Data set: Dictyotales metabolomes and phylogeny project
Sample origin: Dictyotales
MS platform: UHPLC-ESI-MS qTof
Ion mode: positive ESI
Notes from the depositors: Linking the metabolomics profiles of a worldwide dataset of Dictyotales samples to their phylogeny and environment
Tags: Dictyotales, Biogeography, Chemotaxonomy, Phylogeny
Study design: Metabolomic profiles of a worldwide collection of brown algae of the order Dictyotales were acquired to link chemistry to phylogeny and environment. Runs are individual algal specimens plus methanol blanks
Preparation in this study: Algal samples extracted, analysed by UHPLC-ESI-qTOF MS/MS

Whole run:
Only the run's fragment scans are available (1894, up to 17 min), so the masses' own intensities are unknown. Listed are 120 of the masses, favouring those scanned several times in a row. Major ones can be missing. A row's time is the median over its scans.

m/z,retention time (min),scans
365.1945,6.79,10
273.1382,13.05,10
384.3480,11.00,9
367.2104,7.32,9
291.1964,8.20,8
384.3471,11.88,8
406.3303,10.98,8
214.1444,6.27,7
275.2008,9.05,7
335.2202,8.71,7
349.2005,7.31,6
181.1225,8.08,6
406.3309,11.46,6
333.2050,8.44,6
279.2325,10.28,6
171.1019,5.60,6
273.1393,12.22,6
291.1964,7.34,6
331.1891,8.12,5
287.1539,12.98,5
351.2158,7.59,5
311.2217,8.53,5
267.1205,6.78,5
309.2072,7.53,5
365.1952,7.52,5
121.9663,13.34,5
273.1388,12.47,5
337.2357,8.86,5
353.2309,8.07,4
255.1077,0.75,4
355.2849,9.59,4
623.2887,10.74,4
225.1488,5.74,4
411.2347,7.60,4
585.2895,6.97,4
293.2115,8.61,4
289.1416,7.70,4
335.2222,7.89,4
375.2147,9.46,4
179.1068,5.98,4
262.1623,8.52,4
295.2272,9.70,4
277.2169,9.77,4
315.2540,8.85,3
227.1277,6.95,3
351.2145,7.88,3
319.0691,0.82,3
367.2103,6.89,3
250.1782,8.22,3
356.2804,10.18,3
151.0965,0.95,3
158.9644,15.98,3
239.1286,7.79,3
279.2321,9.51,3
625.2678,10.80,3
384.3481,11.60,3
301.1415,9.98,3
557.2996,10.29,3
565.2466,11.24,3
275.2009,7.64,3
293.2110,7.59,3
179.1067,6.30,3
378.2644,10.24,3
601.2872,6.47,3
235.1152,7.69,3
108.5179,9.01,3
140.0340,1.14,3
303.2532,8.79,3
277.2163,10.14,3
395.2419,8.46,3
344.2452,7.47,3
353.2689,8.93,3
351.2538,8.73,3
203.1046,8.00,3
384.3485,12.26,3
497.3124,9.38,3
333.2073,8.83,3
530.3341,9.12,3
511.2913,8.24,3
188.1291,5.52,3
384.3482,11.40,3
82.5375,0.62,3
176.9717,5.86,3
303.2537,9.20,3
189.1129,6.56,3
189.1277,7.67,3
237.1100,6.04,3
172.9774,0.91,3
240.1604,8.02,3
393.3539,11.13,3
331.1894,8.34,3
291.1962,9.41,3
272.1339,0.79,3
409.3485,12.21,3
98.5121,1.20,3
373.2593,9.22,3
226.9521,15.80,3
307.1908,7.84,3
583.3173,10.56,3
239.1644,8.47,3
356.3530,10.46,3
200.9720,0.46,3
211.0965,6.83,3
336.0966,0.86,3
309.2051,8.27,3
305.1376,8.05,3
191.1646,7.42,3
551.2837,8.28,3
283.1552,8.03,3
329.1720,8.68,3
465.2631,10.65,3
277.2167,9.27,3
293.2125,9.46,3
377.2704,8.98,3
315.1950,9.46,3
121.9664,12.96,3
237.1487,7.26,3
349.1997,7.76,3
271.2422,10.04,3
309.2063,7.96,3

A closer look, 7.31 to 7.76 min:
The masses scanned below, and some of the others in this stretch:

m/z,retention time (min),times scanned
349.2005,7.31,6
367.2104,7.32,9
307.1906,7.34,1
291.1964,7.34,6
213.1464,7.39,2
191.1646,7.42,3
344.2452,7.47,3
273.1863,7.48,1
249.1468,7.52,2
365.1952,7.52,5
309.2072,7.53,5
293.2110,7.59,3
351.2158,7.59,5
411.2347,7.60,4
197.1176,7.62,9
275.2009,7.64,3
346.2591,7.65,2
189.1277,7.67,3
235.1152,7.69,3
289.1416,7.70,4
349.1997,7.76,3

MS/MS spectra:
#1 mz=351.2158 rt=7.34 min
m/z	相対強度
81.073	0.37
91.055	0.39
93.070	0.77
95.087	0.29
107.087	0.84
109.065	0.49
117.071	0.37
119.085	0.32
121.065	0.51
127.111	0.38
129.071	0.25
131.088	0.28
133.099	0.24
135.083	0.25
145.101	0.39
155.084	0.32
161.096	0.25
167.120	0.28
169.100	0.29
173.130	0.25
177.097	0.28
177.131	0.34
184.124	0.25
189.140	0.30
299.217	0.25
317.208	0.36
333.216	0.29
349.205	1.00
Low-mass fragments fit 129.071 C10H9+, 119.085 C9H11+, 109.065 C7H9O+, 93.070 C7H9+, 91.055 C7H7+. Often a marker: 91.055 (benzyl or tropylium); isomers are possible. No formula scored well. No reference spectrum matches.

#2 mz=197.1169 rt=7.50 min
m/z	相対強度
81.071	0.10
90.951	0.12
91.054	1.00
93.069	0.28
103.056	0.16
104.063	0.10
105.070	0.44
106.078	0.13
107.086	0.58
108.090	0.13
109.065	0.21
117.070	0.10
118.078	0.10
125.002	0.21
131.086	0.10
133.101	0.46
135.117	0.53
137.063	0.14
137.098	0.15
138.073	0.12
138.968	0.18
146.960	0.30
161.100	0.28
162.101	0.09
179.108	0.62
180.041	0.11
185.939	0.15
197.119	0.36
Mass differences fit CH2O2 + H2O to 133.101. Peaks explained: 135.117 C10H15+, 107.086 C8H11+, 91.054 C7H7+. Tentatively Loliolide, CC1(C)CC(O)CC2(C)OC(=O)C=C12 (C11H16O3, [M+H]+).
Candidates for C11H16O3 [M+H]+, with the chance of each:
- Loliolide, CC1(C)CC(O)CC2(C)OC(=O)C=C12, p=0.58
- 9-methyl-10,12-dioxatricyclo[7.2.1.01,6]dodecan-11-one, CC12CCC3CCCCC3(O1)C(=O)O2, p=0.03
- something else, p=0.39

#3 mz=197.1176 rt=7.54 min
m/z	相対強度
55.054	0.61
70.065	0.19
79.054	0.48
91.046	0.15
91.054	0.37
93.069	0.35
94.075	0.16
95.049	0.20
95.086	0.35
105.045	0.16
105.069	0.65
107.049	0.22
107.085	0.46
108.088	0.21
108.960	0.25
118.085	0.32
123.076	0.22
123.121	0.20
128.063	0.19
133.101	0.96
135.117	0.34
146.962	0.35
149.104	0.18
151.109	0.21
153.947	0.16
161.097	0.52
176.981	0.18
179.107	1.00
Mass differences fit H2O to 179.107, 2 H2O to 161.097, CH2O2 + H2O to 133.101. Low-mass fragments fit 133.101 C10H13+, 107.085 C8H11+, 105.069 C8H9+, 79.054 C6H7+, 55.054 C4H7+. No formula scored well. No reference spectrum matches.

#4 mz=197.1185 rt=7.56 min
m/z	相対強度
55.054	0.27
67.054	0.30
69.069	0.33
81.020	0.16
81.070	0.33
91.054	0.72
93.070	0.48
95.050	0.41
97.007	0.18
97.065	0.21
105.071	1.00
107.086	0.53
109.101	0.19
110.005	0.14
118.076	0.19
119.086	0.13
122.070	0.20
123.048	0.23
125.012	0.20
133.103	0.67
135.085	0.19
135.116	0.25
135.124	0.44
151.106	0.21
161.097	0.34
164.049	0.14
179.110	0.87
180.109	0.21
Mass differences fit 2 H2O to 161.097, CH2O2 + H2O to 133.103. Low-mass fragments fit 105.071 C8H9+, 93.070 C7H9+, 91.054 C7H7+, 81.070 C6H9+, 67.054 C5H7+. Often a marker: 91.054 (benzyl or tropylium); isomers are possible. No formula scored well. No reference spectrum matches.

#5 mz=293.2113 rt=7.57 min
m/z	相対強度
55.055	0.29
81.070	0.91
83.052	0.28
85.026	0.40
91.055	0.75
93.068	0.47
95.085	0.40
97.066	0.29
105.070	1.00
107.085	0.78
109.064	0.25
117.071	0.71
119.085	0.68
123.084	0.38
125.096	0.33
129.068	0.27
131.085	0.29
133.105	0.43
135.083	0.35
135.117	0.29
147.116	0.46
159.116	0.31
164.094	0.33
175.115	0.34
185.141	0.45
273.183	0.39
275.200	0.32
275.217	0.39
Fragment formulas: 107.085 C8H11+, 105.070 C8H9+, 91.055 C7H7+, 81.070 C6H9+. Composition C18H29O3+; not identified further.

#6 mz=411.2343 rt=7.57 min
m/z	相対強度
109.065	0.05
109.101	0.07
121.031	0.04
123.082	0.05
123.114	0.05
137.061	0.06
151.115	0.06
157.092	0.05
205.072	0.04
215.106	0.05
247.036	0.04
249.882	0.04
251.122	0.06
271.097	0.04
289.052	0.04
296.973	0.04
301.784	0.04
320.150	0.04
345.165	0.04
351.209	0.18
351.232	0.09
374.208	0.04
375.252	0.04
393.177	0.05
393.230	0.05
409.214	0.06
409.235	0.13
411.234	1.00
Low-mass fragments fit 109.101 C8H13+, 109.065 C7H9O+. No formula scored well. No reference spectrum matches.

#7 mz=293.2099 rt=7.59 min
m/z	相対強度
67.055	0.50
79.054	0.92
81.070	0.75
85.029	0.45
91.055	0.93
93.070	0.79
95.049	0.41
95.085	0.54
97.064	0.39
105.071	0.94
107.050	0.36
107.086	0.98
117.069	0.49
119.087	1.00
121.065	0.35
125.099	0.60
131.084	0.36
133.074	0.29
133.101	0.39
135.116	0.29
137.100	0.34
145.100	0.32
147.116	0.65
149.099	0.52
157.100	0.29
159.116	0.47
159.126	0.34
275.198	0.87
Assigned product ions: 119.087 C9H11+, 107.086 C8H11+, 105.071 C8H9+, 93.070 C7H9+, 91.055 C7H7+, 79.054 C6H7+. C18H29O3+; most likely C18H28O3 as [M+H]+. No structure assigned.

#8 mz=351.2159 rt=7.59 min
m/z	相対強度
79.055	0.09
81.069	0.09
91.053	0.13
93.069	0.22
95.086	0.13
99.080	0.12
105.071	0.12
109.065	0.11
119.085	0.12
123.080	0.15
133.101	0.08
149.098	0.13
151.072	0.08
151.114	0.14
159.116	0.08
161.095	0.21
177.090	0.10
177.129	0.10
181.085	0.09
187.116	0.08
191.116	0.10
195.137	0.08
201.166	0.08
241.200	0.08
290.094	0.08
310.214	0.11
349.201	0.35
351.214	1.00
Low-mass fragments fit 123.080 C8H11O+, 119.085 C9H11+, 109.065 C7H9O+, 81.069 C6H9+, 79.055 C6H7+. No formula scored well. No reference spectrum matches.

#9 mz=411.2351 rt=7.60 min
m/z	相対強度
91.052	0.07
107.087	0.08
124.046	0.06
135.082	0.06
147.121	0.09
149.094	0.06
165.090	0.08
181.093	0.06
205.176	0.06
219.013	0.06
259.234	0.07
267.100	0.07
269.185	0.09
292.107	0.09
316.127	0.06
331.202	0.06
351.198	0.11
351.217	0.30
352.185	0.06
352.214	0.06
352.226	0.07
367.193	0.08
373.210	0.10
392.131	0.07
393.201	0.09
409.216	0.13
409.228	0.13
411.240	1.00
No formula scored well. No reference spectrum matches.

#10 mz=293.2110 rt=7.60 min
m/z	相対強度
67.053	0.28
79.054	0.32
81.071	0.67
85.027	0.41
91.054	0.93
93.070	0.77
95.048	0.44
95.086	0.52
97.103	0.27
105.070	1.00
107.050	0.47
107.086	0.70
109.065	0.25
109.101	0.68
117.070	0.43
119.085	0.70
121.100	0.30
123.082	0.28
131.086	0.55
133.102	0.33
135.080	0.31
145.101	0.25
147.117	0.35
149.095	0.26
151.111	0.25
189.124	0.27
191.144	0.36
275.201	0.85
Mass differences fit H2O to 275.201. Assigned ions: 275.201 C18H27O2+, 105.070 C8H9+, 93.070 C7H9+, 91.054 C7H7+. C18H29O3+; most likely C18H28O3 as [M+H]+. No structure assigned.

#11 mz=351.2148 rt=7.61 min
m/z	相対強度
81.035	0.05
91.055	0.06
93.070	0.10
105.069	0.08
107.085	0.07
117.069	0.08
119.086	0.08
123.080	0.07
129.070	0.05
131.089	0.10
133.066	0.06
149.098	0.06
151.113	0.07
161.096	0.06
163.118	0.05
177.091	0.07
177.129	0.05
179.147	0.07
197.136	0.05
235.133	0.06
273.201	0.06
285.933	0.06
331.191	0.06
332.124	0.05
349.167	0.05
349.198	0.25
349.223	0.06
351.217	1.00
Composition C20H31O5+; not identified further. A better scan would help confirm this.

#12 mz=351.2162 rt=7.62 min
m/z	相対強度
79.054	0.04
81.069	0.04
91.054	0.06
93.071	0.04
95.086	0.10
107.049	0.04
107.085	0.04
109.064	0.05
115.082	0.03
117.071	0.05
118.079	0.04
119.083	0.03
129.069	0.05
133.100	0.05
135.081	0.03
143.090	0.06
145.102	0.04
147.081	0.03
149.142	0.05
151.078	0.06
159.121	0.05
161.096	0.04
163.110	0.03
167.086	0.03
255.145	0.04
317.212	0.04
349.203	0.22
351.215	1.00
Low-mass fragments fit 167.086 C13H11+, 117.071 C9H9+, 107.049 C7H7O+, 91.054 C7H7+, 79.054 C6H7+. Often a marker: 91.054 (benzyl or tropylium); isomers are possible. No formula scored well. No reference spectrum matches.

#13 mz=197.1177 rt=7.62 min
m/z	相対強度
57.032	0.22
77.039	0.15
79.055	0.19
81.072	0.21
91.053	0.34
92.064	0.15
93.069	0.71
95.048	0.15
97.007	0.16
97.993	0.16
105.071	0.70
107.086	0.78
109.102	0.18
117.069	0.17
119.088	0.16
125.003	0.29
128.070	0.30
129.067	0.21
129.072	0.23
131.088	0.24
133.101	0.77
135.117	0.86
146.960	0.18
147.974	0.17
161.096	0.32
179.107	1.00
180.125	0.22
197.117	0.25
Mass differences fit H2O to 179.107, 2 H2O to 161.096, CH2O2 + H2O to 133.101. Fragments: 179.107 C11H15O2+, 135.117 C10H15+. Tentatively Loliolide, CC1(C)CC(O)CC2(C)OC(=O)C=C12 (C11H16O3, [M+H]+).

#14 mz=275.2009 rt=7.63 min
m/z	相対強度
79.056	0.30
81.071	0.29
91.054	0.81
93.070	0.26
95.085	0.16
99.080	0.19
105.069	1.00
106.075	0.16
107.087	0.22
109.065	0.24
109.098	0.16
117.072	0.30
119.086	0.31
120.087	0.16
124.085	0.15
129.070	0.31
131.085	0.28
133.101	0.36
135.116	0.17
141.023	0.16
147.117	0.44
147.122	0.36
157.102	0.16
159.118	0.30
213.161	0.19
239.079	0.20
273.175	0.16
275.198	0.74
Appears at about the same time as scan 7, and the two masses fit one molecule, C18H28O3, as [M+H]+ there and [M+H-H2O]+ here. From this scan alone: Tentative formulas, best first: C18H27O2+ 0.69. If C18H27O2+: fragment formulas: 147.117 C11H15+, 133.101 C10H13+, 129.070 C10H9+, 119.086 C9H11+, 105.069 C8H9+, 91.054 C7H7+. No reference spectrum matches.

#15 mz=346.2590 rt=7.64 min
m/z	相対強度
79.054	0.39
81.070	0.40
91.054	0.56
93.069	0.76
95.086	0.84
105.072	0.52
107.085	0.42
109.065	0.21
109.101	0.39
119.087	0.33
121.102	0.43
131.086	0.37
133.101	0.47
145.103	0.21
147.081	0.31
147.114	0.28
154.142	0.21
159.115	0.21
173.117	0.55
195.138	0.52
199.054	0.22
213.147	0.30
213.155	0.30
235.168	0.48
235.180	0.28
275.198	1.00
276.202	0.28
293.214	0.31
Assigned product ions: 173.117 C9H17O3+, 133.101 C10H13+, 121.102 C9H13+, 95.086 C7H11+, 93.069 C7H9+, 91.054 C7H7+. Tentative composition C18H36NO5+.

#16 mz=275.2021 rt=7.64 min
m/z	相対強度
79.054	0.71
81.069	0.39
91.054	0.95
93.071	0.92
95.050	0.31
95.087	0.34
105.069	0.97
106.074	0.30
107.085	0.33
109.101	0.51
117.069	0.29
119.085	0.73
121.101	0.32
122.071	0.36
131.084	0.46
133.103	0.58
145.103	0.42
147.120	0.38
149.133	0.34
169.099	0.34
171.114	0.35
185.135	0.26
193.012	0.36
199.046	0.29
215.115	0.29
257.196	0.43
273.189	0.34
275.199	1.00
Appears at about the same time as scan 7, and the two masses fit one molecule, C18H28O3, as [M+H]+ there and [M+H-H2O]+ here. Without that clue: Low-mass fragments fit 121.101 C9H13+, 119.085 C9H11+, 109.101 C8H13+, 105.069 C8H9+, 79.054 C6H7+. No formula scored well. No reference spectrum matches.

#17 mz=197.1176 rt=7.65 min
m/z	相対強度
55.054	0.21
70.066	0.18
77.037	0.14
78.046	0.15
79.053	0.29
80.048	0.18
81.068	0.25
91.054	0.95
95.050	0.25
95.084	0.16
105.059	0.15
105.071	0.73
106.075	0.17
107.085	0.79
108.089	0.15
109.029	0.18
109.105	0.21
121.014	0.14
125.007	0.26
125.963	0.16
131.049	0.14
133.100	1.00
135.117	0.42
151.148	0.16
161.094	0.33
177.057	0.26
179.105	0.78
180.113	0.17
Low-mass fragments fit 135.117 C10H15+, 107.085 C8H11+, 95.050 C6H7O+, 91.054 C7H7+, 55.054 C4H7+. Often a marker: 91.054 (benzyl or tropylium); isomers are possible. No formula scored well. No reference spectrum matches.

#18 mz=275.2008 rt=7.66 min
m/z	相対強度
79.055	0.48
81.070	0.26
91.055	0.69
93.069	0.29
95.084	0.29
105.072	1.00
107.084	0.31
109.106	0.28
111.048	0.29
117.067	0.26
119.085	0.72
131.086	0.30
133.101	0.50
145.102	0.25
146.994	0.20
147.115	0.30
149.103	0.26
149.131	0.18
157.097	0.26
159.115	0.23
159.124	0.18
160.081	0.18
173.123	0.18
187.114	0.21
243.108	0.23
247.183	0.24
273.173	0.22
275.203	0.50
Elutes with scan 7, and the two masses fit one molecule, C18H28O3, as [M+H]+ there and [M+H-H2O]+ here. From this scan alone: Low-mass fragments fit 133.101 C10H13+, 131.086 C10H11+, 119.085 C9H11+, 91.055 C7H7+, 81.070 C6H9+. Often a marker: 91.055 (benzyl or tropylium); isomers are possible. No formula scored well. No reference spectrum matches.

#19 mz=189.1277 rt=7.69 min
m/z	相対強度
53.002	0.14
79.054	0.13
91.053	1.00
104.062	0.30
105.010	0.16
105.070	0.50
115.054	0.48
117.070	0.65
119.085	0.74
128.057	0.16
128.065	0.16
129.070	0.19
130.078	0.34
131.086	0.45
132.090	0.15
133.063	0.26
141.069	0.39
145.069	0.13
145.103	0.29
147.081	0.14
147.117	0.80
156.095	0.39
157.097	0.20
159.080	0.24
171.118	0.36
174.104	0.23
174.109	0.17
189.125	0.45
Assigned product ions: 147.117 C11H15+, 91.053 C7H7+. Composition C13H17O+; not identified further.

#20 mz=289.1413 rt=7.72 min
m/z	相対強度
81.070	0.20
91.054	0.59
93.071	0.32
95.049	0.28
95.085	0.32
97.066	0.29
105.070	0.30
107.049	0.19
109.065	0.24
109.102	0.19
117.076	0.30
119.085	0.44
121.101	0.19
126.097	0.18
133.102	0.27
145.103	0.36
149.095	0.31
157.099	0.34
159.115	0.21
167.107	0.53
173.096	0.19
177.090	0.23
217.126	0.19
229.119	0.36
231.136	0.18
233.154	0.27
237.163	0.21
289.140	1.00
Fragments: 229.119 C13H18NaO2+, 167.107 C10H15O2+, 119.085 C9H11+, 91.054 C7H7+. C15H22NaO4+; most likely C15H22O4 as [M+Na]+. No structure assigned.

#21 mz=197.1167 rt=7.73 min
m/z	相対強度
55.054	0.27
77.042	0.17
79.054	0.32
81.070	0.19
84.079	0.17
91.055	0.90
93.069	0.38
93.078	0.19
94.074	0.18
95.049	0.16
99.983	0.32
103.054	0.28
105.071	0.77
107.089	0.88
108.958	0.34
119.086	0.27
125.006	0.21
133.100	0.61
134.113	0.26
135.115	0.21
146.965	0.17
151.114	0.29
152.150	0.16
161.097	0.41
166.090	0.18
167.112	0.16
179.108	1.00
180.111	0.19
Mass differences fit 2 H2O to 161.097, CH2O2 + H2O to 133.100. Low-mass fragments fit 119.086 C9H11+, 95.049 C6H7O+, 93.069 C7H9+, 81.070 C6H9+, 55.054 C4H7+. No formula scored well. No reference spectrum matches.

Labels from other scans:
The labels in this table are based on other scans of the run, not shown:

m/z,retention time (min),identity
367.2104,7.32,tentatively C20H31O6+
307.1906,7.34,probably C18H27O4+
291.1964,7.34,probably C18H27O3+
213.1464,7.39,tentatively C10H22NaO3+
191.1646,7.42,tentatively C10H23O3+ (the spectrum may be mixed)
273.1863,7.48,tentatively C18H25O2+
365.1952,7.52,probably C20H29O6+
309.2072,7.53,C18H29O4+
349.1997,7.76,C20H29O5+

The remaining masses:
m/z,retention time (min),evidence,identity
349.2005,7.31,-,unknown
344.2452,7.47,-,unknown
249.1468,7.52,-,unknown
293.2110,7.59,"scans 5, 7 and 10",probably C18H28O3 [M+H]+
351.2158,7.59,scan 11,probably C20H31O5+
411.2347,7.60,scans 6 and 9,unknown
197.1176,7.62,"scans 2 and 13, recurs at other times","tentatively Loliolide, C11H16O3 [M+H]+ (perhaps background, or a peak's tail)"
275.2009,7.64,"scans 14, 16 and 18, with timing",probably [M+H-H2O]+ of the molecule that gives 293.2110 (C18H28O3)
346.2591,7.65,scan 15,tentatively C18H36NO5+
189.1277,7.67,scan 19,C13H17O+
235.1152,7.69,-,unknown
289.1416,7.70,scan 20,probably C15H22O4 [M+Na]+

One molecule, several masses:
- At 7.59 min, 2 masses probably come from one molecule, C18H28O3: 293.2110 [M+H]+ and 275.2009 [M+H-H2O]+.